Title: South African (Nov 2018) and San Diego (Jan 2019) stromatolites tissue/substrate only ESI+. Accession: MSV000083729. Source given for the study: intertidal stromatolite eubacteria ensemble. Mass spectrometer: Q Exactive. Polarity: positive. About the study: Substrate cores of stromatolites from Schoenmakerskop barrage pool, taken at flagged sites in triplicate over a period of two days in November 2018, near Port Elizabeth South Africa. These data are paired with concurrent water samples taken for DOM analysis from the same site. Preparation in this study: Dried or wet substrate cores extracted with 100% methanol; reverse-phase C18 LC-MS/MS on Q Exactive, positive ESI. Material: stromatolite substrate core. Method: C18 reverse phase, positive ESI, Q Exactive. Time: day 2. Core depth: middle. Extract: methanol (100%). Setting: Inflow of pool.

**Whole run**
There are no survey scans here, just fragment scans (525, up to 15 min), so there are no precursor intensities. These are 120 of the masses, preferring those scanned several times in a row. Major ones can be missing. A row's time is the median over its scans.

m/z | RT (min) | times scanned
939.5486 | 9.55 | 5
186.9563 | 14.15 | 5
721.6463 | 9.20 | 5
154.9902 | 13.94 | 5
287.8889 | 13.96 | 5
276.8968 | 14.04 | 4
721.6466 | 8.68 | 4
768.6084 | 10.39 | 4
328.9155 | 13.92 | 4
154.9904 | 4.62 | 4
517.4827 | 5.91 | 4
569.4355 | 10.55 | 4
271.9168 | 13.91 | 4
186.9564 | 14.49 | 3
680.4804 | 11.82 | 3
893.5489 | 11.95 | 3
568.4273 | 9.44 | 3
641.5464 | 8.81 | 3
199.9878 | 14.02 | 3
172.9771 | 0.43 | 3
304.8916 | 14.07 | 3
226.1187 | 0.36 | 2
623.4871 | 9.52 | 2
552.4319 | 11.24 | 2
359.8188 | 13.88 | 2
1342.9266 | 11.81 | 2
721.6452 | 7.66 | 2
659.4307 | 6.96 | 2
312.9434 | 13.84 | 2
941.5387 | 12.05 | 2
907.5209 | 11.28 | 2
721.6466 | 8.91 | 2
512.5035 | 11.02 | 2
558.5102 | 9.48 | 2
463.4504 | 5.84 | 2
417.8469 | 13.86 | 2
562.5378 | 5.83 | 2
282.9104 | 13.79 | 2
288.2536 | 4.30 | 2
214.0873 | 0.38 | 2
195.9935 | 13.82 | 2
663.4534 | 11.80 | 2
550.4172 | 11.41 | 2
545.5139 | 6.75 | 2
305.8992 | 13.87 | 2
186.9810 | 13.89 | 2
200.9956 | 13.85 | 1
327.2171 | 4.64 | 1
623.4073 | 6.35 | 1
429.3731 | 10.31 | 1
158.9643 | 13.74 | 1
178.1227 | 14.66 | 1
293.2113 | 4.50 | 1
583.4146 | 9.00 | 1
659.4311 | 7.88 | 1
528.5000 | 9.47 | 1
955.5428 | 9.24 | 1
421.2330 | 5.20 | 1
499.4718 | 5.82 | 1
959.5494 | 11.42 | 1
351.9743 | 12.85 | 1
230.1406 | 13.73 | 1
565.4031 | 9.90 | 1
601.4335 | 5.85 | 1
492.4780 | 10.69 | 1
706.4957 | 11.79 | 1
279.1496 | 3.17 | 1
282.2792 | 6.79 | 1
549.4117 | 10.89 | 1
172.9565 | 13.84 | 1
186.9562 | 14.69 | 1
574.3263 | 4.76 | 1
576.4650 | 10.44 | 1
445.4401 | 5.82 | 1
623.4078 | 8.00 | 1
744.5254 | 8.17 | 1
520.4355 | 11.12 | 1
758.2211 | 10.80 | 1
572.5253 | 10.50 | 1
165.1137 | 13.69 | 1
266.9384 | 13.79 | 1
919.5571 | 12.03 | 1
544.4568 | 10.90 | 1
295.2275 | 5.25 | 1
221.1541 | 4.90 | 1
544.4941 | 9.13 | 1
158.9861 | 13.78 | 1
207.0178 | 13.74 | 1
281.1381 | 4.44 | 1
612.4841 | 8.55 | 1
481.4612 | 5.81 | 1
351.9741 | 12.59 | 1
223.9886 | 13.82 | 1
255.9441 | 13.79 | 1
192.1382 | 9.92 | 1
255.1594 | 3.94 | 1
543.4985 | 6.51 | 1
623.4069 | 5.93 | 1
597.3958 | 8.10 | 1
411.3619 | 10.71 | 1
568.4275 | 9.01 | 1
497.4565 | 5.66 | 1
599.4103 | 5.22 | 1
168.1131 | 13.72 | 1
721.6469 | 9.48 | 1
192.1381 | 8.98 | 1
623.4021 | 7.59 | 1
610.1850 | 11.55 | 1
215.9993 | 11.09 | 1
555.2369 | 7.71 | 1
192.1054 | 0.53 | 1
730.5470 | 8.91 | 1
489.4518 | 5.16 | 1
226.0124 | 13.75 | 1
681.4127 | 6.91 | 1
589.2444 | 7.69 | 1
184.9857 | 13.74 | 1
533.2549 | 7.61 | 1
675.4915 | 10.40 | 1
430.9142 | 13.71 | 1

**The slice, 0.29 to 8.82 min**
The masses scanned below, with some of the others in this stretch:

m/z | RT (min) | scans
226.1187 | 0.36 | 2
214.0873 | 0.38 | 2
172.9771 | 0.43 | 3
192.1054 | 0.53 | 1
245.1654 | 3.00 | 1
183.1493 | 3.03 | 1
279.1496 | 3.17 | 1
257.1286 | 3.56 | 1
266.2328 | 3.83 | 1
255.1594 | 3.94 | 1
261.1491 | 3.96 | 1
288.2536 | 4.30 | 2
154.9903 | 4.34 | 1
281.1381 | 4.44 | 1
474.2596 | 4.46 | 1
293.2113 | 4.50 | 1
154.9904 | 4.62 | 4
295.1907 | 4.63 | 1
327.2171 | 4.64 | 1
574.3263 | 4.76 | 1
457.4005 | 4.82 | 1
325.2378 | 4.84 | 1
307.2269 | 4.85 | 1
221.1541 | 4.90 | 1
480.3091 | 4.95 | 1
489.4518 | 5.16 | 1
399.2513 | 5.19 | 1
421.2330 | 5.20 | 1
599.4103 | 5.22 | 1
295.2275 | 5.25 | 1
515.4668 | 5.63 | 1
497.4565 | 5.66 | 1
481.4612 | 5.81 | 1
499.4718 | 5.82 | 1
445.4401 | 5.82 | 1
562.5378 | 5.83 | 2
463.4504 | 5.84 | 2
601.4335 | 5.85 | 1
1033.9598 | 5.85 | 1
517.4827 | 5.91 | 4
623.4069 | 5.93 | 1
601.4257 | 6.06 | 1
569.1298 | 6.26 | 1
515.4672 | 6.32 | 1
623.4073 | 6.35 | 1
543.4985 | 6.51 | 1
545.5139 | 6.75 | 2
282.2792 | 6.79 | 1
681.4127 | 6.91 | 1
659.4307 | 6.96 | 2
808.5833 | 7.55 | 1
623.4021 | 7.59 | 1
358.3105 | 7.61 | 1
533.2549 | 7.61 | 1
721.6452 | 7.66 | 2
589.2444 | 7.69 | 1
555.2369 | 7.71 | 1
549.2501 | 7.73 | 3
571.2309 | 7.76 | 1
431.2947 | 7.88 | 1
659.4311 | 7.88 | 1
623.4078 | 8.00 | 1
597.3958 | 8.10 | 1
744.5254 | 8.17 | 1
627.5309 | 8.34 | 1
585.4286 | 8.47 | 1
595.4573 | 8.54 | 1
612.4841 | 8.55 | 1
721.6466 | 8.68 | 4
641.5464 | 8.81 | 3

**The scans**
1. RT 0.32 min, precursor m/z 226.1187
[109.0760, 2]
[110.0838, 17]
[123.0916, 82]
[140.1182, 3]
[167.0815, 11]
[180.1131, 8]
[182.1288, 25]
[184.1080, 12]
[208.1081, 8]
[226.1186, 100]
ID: Likely formula C10H15N3O3 ([M+H]+, ion C10H16N3O3+). Likely class: Carboxylic acids and derivatives.
Ranked candidates for C10H15N3O3 [M+H]+: CC(=O)NC(Cc1cnc(C)n1C)C(=O)O (in silico), p=0.14 | CC(=O)NC(Cc1c(C)ncn1C)C(=O)O (in silico), p=0.03 | something else, p=0.83
Peaks: 226.1186: C10H16N3O3+ precursor | 208.1081: C10H14N3O2+ | 184.1080: C8H14N3O2+ | 182.1288: C9H16N3O+ | 180.1131: C9H14N3O+ | 167.0815: C8H11N2O2+ | 140.1182: C7H14N3+ | 123.0916: C7H11N2+

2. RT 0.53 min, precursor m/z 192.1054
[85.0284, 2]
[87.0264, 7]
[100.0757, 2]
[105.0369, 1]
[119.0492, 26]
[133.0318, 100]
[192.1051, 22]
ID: Composition C8H18NO2S+; not identified further.
Peaks: 192.1051: C8H18NO2S+ precursor | 133.0318: C5H9O2S+ | 87.0264: C4H7S+

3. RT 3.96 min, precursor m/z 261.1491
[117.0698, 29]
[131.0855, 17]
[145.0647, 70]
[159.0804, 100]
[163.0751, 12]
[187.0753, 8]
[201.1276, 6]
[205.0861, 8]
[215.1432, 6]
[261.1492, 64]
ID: Composition C16H21O3+; not identified further.
Peaks: 261.1492: C16H21O3+ precursor | 215.1432: C15H19O+ | 205.0861: C12H13O3+ | 201.1276: C14H17O+ | 187.0753: C12H11O2+ | 163.0751: C10H11O2+ | 159.0804: C11H11O+ | 145.0647: C10H9O+ | 131.0855: C10H11+ | 117.0698: C9H9+

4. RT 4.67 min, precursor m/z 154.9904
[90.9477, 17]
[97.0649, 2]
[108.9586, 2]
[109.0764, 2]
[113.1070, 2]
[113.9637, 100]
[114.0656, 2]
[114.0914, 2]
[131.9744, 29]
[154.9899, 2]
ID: Reads as inorganic or metal-containing ion.

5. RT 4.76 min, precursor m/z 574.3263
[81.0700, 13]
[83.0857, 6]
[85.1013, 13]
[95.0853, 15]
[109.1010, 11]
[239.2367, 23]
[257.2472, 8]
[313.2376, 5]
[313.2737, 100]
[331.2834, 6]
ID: A weak lead: SQMG 16:0, C25H48O11S, [M+NH4]+.
Peaks: 331.2834: C19H39O4+ | 313.2737: C19H37O3+ | 313.2376: C18H33O4+ | 257.2472: C16H33O2+ | 239.2367: C16H31O+ | 109.1010: C8H13+ | 95.0853: C7H11+ | 85.1013: C6H13+ | 83.0857: C6H11+ | 81.0700: C6H9+

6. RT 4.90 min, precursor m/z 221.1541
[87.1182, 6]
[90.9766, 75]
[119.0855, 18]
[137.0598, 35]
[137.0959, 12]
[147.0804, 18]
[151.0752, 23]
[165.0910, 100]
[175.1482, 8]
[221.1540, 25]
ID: [M+H]+ of C14H20O2; best candidate, uncertain: 2,6-Di-tert-butyl-1,4-benzoquinone, CC(C)(C)C1=CC(=O)C=C(C(C)(C)C)C1=O.
Ranked candidates for C14H20O2 [M+H]+: 2,6-Di-tert-butyl-1,4-benzoquinone, CC(C)(C)C1=CC(=O)C=C(C(C)(C)C)C1=O, p=0.62 | CC(C)(C)C1=CC(=O)C(C(C)(C)C)=CC1=O, p=0.07 | 2,2,5,7,8-Pentamethyl-6-chromanol, Cc1c(C)c2c(c(C)c1O)CCC(C)(C)O2, p=0.06 | 2,6-di(butan-2-yl)cyclohexa-2,5-diene-1,4-dione, CCC(C)C1=CC(=O)C=C(C(C)CC)C1=O, p=0.04 | something else, p=0.21
Peaks: 221.1540: C14H21O2+ precursor | 175.1482: C13H19+ | 165.0910: C10H13O2+ | 151.0752: C9H11O2+ | 147.0804: C10H11O+ | 137.0959: C9H13O+ | 137.0598: C8H9O2+ | 119.0855: C9H11+

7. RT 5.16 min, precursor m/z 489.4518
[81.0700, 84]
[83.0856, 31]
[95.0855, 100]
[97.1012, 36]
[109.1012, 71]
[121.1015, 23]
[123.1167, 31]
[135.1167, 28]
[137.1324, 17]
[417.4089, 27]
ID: Likely formula C29H60O5 ([M+H]+, ion C29H61O5+). Likely class: Fatty Acyls.
Peaks: 417.4089: C29H53O+ | 137.1324: C10H17+ | 135.1167: C10H15+ | 123.1167: C9H15+ | 121.1015: C9H13+ | 109.1012: C8H13+ | 97.1012: C7H13+ | 95.0855: C7H11+ | 83.0856: C6H11+ | 81.0700: C6H9+

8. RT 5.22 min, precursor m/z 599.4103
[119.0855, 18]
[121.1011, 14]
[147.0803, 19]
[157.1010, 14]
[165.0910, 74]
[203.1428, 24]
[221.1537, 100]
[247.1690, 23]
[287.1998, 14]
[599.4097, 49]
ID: Best ion formula, uncertain: C40H55O4+.
Peaks: 599.4097: C40H55O4+ precursor | 287.1998: C19H27O2+ | 247.1690: C16H23O2+ | 221.1537: C14H21O2+ | 203.1428: C14H19O+ | 165.0910: C10H13O2+ | 157.1010: C12H13+ | 147.0803: C10H11O+ | 121.1011: C9H13+ | 119.0855: C9H11+

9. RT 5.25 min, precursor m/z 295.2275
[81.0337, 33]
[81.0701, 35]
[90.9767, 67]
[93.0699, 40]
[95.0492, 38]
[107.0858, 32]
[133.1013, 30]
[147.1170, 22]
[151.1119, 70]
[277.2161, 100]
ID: Likely formula C18H30O3 ([M+H]+, ion C18H31O3+). Likely class: Fatty Acyls.
Peaks: 277.2161: C18H29O2+ | 151.1119: C10H15O+ | 147.1170: C11H15+ | 133.1013: C10H13+ | 107.0858: C8H11+ | 95.0492: C6H7O+ | 93.0699: C7H9+ | 81.0701: C6H9+ | 81.0337: C5H5O+

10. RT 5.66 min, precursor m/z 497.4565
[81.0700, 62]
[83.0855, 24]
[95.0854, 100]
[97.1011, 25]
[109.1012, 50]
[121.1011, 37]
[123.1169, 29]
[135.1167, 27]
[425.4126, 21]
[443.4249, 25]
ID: Composition C31H61O4+; not identified further.
Peaks: 443.4249: C31H55O+ | 425.4126: C31H53+ | 135.1167: C10H15+ | 123.1169: C9H15+ | 121.1011: C9H13+ | 109.1012: C8H13+ | 97.1011: C7H13+ | 95.0854: C7H11+ | 83.0855: C6H11+ | 81.0700: C6H9+

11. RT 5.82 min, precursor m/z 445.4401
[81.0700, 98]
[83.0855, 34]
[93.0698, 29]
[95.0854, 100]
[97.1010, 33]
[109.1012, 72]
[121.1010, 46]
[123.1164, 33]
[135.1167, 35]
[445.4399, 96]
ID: Best ion formula, uncertain: C31H57O+.
Peaks: 445.4399: C31H57O+ precursor | 135.1167: C10H15+ | 123.1164: C9H15+ | 121.1010: C9H13+ | 109.1012: C8H13+ | 97.1010: C7H13+ | 95.0854: C7H11+ | 93.0698: C7H9+ | 83.0855: C6H11+ | 81.0700: C6H9+

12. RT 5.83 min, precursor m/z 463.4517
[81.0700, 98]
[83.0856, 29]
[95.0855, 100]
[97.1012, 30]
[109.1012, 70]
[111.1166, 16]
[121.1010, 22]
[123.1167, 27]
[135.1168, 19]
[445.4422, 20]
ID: Composition C31H59O2+; not identified further.
Peaks: 445.4422: C31H57O+ | 135.1168: C10H15+ | 123.1167: C9H15+ | 121.1010: C9H13+ | 111.1166: C8H15+ | 109.1012: C8H13+ | 97.1012: C7H13+ | 95.0855: C7H11+ | 83.0856: C6H11+ | 81.0700: C6H9+

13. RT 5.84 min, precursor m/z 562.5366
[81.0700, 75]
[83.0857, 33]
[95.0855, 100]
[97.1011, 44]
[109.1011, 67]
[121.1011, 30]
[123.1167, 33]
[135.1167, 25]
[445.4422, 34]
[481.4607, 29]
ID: By mass alone: 135.1167 C10H15+, 123.1167 C9H15+, 121.1011 C9H13+, 109.1011 C8H13+, 97.1011 C7H13+, 95.0855 C7H11+, 83.0857 C6H11+, 81.0700 C6H9+. Candidate ion formulas, none certain: C40H68N+ 0.20. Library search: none.

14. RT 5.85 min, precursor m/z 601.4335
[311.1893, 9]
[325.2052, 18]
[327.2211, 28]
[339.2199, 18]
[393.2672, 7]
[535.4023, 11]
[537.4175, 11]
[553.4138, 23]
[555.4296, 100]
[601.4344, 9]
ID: Neutral losses: CH2O2 to 555.4296, CH2O2 + H2O to 537.4175. Formula: undetermined. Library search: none.

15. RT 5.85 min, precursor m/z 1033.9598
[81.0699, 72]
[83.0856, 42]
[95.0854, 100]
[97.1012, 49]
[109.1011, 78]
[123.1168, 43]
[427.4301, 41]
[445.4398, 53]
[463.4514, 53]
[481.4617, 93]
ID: Best ion formula, uncertain: C62H129O10+.
Peaks: 481.4617: C31H61O3+ | 463.4514: C31H59O2+ | 445.4398: C31H57O+ | 427.4301: C31H55+ | 123.1168: C9H15+ | 109.1011: C8H13+ | 97.1012: C7H13+ | 95.0854: C7H11+ | 83.0856: C6H11+ | 81.0699: C6H9+

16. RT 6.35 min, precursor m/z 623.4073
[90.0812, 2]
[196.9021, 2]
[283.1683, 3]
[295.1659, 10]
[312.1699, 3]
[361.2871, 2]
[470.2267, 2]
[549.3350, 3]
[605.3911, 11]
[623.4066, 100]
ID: Likely formula C40H56O4 ([M+Na]+, ion C40H56NaO4+).
Ranked candidates for C40H56O4 [M+Na]+: 9'-cis-neoxanthin, CC(C=C=C1C(C)(C)CC(O)CC1(C)O)=CC=CC(C)=CC=CC=C(C)C=CC=C(C)C=CC12OC1(C)CC(O)CC2(C)C, p=0.25 | something else, p=0.75
Peaks: 623.4066: C40H56NaO4+ precursor | 549.3350: C36H46NaO3+ | 312.1699: C18H25NaO3+• | 295.1659: C18H24NaO2+

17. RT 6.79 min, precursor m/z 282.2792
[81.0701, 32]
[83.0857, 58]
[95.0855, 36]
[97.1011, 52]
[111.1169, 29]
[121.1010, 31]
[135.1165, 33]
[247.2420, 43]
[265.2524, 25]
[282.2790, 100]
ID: A weak lead: FA 18:1 amide, C18H35NO, [M+H]+.
Peaks: 282.2790: C18H36NO+ precursor | 265.2524: C18H33O+ | 247.2420: C18H31+ | 135.1165: C10H15+ | 121.1010: C9H13+ | 111.1169: C8H15+ | 97.1011: C7H13+ | 95.0855: C7H11+ | 83.0857: C6H11+ | 81.0701: C6H9+

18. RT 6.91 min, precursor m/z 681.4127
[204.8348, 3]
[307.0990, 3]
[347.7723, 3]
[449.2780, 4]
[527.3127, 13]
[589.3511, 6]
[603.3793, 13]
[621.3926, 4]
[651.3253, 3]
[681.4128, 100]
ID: [M+Na]+ of C42H58O6; best candidate, uncertain: Fucoxanthin, CC(=O)OC1CC(C)(C)C(=C=CC(C)=CC=CC(C)=CC=CC=C(C)C=CC=C(C)C(=O)CC23OC2(C)CC(O)CC3(C)C)C(C)(O)C1. Likely class: Prenol lipids.
Ranked candidates for C42H58O6 [M+Na]+: Fucoxanthin, CC(=O)OC1CC(C)(C)C(=C=CC(C)=CC=CC(C)=CC=CC=C(C)C=CC=C(C)C(=O)CC23OC2(C)CC(O)CC3(C)C)C(C)(O)C1, p=0.55 | something else, p=0.45
Peaks: 681.4128: C42H58NaO6+ precursor | 603.3793: C40H52NaO3+

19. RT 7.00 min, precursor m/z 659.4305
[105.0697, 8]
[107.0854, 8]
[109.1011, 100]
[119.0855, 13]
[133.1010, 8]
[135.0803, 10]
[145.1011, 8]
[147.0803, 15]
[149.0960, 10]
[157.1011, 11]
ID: Elutes with scan 18, and together they fit one molecule, C42H58O6, as [M+Na]+ there and [M+H]+ here. [M+H]+, C42H58O6, CC(=O)OC1CC(C)(C)C(=C=CC(C)=CC=CC(C)=CC=CC=C(C)C=CC=C(C)C(=O)CC23OC2(C)CC(O)CC3(C)C)C(C)(O)C1, Fucoxanthin [level 2] No standard was run, so an isomer is possible. Belongs to Prenol lipids.
Peaks: 157.1011: C12H13+ | 149.0960: C10H13O+ | 147.0803: C10H11O+ | 145.1011: C11H13+ | 135.0803: C9H11O+ | 133.1010: C10H13+ | 119.0855: C9H11+ | 109.1011: C8H13+ | 107.0854: C8H11+ | 105.0697: C8H9+

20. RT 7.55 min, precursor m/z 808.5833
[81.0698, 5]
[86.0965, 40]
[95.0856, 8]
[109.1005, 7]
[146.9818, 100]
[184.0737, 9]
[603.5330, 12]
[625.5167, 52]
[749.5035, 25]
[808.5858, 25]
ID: Likely formula C44H84NO8P ([M+Na]+, ion C44H84NNaO8P+). Likely class: Glycerophospholipids.
Peaks: 808.5858: C44H84NNaO8P+ precursor | 146.9818: C2H5NaO4P+ | 109.1005: C8H13+ | 95.0856: C7H11+ | 86.0965: C5H12N+ | 81.0698: C6H9+

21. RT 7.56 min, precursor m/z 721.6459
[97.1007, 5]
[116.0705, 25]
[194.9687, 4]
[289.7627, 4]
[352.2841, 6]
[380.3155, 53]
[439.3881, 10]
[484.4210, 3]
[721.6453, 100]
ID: By mass alone: 116.0705 C5H10NO2+, 97.1007 C7H13+. Candidate ion formulas, none certain: C44H85N2O5+ 0.40. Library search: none.

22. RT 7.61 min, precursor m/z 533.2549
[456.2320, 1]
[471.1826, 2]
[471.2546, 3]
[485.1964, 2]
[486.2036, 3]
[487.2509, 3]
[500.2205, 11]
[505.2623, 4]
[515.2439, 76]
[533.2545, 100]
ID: Likely formula C33H32N4O3 ([M+H]+, ion C33H33N4O3+). Likely class: Tetrapyrroles and derivatives.
Peaks: 533.2545: C33H33N4O3+ precursor | 515.2439: C33H31N4O2+ | 505.2623: C32H33N4O2+ | 500.2205: C32H28N4O2+• | 487.2509: C32H31N4O+

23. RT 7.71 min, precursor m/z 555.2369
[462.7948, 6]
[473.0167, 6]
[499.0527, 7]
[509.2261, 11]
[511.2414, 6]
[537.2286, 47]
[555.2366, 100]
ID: Likely formula C33H32N4O3 ([M+Na]+, ion C33H32N4NaO3+). Likely class: Tetrapyrroles and derivatives. This ion alone may not settle the call.
Peaks: 555.2366: C33H32N4NaO3+ precursor | 537.2286: C33H30N4NaO2+

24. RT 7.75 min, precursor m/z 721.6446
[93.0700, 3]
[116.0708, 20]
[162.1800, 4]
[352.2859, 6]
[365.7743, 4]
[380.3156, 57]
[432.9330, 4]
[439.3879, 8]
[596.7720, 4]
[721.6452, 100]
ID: By mass alone: 116.0708 C5H10NO2+, 93.0700 C7H9+. Candidate ion formulas, none certain: C44H85N2O5+ 0.43. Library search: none.

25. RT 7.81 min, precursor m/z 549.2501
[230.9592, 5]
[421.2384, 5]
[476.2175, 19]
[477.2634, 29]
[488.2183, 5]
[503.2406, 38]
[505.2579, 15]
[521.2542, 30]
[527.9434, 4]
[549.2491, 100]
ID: Neutral losses: CO to 521.2542, CO2 to 505.2579. Formula: undetermined. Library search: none.

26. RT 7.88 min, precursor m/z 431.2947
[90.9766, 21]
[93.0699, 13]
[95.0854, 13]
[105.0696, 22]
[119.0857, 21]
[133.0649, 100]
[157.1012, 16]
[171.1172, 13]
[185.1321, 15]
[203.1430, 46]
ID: Likely formula C30H38O2 ([M+H]+, ion C30H39O2+).
Ranked candidates for C30H38O2 [M+H]+: CC(C=O)=CC=CC(C)=CC=CC=C(C)C=CC=C(C)C=CC1=C(C)C(=O)CCC1(C)C (in silico), p=0.14 | something else, p=0.86
Peaks: 203.1430: C14H19O+ | 185.1321: C14H17+ | 171.1172: C13H15+ | 157.1012: C12H13+ | 133.0649: C9H9O+ | 119.0857: C9H11+ | 105.0696: C8H9+ | 95.0854: C7H11+ | 93.0699: C7H9+

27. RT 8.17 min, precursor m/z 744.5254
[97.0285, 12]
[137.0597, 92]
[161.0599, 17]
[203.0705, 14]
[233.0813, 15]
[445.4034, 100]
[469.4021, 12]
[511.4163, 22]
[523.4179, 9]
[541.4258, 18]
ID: Best ion formula, uncertain: C40H74NO11+.
Peaks: 523.4179: C28H59O8+ | 445.4034: C30H53O2+ | 233.0813: C13H13O4+ | 203.0705: C12H11O3+ | 161.0599: C10H9O2+ | 137.0597: C8H9O2+ | 97.0285: C5H5O2+

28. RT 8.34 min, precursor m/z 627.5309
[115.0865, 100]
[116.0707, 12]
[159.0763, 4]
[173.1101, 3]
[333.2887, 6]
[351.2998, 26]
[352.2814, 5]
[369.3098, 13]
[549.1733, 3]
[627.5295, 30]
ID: Likely formula C36H70N2O6 ([M+H]+, ion C36H71N2O6+). Likely class: Carboxylic acids and derivatives.
Peaks: 627.5295: C36H71N2O6+ precursor | 369.3098: C21H41N2O3+ | 351.2998: C21H39N2O2+ | 333.2887: C21H37N2O+ | 116.0707: C5H10NO2+ | 115.0865: C5H11N2O+

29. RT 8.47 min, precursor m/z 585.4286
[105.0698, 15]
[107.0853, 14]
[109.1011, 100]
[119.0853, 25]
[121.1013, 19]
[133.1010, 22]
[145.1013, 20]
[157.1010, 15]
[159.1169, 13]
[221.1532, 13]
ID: Tentatively Antheraxanthin, CC(C=CC=C(C)C=CC1=C(C)CC(O)CC1(C)C)=CC=CC=C(C)C=CC=C(C)C=CC12OC1(C)CC(O)CC2(C)C or a related isomer (C40H56O3, [M+H]+). Likely class: Prenol lipids.
Peaks: 221.1532: C14H21O2+ | 159.1169: C12H15+ | 157.1010: C12H13+ | 145.1013: C11H13+ | 133.1010: C10H13+ | 121.1013: C9H13+ | 119.0853: C9H11+ | 109.1011: C8H13+ | 107.0853: C8H11+ | 105.0698: C8H9+

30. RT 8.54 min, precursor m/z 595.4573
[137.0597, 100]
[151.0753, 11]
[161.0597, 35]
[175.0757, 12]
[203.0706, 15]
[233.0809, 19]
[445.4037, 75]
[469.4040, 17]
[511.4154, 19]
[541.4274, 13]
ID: Likely formula C35H62O7 ([M+H]+, ion C35H63O7+). Likely class: Organooxygen compounds.
Peaks: 541.4274: C35H57O4+ | 511.4154: C34H55O3+ | 469.4040: C32H53O2+ | 445.4037: C30H53O2+ | 233.0809: C13H13O4+ | 203.0706: C12H11O3+ | 175.0757: C11H11O2+ | 161.0597: C10H9O2+ | 151.0753: C9H11O2+ | 137.0597: C8H9O2+

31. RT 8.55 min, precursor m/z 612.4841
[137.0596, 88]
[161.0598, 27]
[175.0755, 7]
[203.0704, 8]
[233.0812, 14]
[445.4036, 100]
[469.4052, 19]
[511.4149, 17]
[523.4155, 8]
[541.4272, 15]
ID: Appears at about the same time as scan 30, and the two masses fit one molecule, C35H62O7, as [M+H]+ there and [M+NH4]+ here. So this ion is probably C35H66NO7+.
Peaks: 541.4272: C35H57O4+ | 523.4155: C35H55O3+ | 511.4149: C34H55O3+ | 469.4052: C32H53O2+ | 445.4036: C30H53O2+ | 233.0812: C13H13O4+ | 203.0704: C12H11O3+ | 175.0755: C11H11O2+ | 161.0598: C10H9O2+ | 137.0596: C8H9O2+

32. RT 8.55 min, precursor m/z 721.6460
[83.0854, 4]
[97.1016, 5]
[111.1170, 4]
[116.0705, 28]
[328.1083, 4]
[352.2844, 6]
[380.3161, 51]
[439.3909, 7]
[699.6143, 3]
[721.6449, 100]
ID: By mass alone: 116.0705 C5H10NO2+, 111.1170 C8H15+, 97.1016 C7H13+, 83.0854 C6H11+. Candidate ion formulas, none certain: C44H85N2O5+ 0.46. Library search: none.

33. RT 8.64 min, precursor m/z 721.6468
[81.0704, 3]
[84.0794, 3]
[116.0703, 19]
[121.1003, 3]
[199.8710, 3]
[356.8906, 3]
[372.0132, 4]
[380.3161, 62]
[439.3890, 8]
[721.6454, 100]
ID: By mass alone: 121.1003 C9H13+, 116.0703 C5H10NO2+, 81.0704 C6H9+. Candidate ion formulas, none certain: C44H85N2O5+ 0.34. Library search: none.

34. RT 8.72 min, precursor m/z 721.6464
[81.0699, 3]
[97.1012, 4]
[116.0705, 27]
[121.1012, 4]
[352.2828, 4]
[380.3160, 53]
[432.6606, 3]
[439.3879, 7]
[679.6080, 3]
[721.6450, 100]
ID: By mass alone: 121.1012 C9H13+, 116.0705 C5H10NO2+, 97.1012 C7H13+, 81.0699 C6H9+. Candidate ion formulas, none certain: C44H85N2O5+ 0.32. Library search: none.

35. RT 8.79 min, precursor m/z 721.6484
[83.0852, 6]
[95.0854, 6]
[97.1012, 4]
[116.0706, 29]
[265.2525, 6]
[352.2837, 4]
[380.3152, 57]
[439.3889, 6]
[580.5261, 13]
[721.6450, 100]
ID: By mass alone: 116.0706 C5H10NO2+, 97.1012 C7H13+, 95.0854 C7H11+, 83.0852 C6H11+. Formula: undetermined. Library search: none.

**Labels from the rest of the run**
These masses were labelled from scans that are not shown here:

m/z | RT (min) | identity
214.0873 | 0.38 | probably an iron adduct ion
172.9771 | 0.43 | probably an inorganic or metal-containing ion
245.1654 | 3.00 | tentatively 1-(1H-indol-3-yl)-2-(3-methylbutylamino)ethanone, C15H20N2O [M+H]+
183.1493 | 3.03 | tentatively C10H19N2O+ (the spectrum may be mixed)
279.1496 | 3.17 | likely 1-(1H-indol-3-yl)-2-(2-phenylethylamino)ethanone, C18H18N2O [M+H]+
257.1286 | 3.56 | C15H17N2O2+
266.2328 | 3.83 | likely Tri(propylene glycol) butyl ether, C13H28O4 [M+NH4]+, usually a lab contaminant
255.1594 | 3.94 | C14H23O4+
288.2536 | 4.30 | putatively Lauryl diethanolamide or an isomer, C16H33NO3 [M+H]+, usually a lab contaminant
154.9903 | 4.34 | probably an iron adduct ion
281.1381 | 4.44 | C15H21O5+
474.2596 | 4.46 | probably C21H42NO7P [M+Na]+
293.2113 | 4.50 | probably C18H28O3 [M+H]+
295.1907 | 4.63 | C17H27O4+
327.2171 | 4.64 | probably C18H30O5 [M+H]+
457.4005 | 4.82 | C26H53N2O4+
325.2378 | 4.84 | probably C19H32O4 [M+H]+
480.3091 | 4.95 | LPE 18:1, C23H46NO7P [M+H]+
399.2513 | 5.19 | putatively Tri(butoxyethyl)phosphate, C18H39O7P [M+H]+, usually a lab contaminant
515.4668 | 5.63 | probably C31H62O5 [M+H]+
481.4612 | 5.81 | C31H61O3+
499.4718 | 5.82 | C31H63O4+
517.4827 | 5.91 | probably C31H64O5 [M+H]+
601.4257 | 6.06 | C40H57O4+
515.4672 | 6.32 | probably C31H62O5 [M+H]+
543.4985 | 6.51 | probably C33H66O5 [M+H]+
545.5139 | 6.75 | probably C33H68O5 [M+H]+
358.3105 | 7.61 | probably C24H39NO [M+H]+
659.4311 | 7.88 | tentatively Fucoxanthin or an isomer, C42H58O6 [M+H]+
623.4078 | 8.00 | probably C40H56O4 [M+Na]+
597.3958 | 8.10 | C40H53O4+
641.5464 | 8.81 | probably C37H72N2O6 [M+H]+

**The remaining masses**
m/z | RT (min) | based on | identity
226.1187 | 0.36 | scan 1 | probably C10H15N3O3 [M+H]+
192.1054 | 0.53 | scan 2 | C8H18NO2S+
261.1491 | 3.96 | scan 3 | C16H21O3+
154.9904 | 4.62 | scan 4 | probably an inorganic or metal-containing ion
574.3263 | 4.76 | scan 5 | tentatively SQMG 16:0, C25H48O11S [M+NH4]+
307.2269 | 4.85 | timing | probably [M+H-H2O]+ of the molecule that gives 325.2378 (C19H32O4)
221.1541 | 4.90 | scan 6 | tentatively 2,6-Di-tert-butyl-1,4-benzoquinone, C14H20O2 [M+H]+, usually a lab contaminant
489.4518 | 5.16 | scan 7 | probably C29H60O5 [M+H]+
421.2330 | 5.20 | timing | probably [M+Na]+ of the molecule that gives 399.2513 (putatively Tri(butoxyethyl)phosphate), usually a lab contaminant
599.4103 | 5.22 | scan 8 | tentatively C40H55O4+
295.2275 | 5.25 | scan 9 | probably C18H30O3 [M+H]+
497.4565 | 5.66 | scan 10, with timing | probably [M+H-H2O]+ of the molecule that gives 515.4668 (C31H62O5)
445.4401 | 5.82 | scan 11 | tentatively C31H57O+
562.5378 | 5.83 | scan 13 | unlabelled
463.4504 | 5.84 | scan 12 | C31H59O2+
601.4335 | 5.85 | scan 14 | unlabelled
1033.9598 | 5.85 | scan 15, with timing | probably [2M+H]+ of the molecule that gives 517.4827 (C31H64O5)
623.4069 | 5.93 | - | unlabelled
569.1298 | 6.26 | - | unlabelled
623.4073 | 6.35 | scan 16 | probably C40H56O4 [M+Na]+
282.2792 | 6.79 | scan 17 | tentatively FA 18:1 amide, C18H35NO [M+H]+, usually a lab contaminant
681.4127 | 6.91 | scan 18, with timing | probably [M+Na]+ of the molecule that gives 659.4307 (putatively Fucoxanthin)
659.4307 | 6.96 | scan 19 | putatively Fucoxanthin, C42H58O6 [M+H]+
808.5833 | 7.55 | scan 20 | probably C44H84NO8P [M+Na]+
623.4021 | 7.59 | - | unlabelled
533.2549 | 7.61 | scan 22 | probably C33H32N4O3 [M+H]+
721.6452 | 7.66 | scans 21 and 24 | unlabelled
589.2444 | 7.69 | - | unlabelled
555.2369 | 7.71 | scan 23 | probably C33H32N4O3 [M+Na]+
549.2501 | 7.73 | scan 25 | unlabelled
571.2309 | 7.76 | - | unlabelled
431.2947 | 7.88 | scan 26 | probably C30H38O2 [M+H]+
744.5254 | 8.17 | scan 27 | tentatively C40H74NO11+
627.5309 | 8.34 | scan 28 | probably C36H70N2O6 [M+H]+
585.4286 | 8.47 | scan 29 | tentatively Antheraxanthin or an isomer, C40H56O3 [M+H]+
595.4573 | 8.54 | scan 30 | probably C35H62O7 [M+H]+
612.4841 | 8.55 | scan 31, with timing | probably [M+NH4]+ of the molecule that gives 595.4573 (C35H62O7)
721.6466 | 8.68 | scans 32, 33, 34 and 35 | unlabelled

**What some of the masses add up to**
- At 4.84 min, 2 masses probably come from one molecule, C19H32O4: 325.2378 [M+H]+ and 307.2269 [M+H-H2O]+.
- At 5.19 min, 2 masses probably come from one molecule, putatively Tri(butoxyethyl)phosphate (C18H39O7P), usually a lab contaminant: 399.2513 [M+H]+ and 421.2330 [M+Na]+.
- At 5.63 min, 2 masses probably come from one molecule, C31H62O5: 515.4668 [M+H]+ and 497.4565 [M+H-H2O]+.
- At 5.91 min, 2 masses probably come from one molecule, C31H64O5: 517.4827 [M+H]+ and 1033.9598 [2M+H]+.
- At 6.96 min, 2 masses probably come from one molecule, putatively Fucoxanthin (C42H58O6): 659.4307 [M+H]+ and 681.4127 [M+Na]+.
- At 8.54 min, 2 masses probably come from one molecule, C35H62O7: 595.4573 [M+H]+ and 612.4841 [M+NH4]+.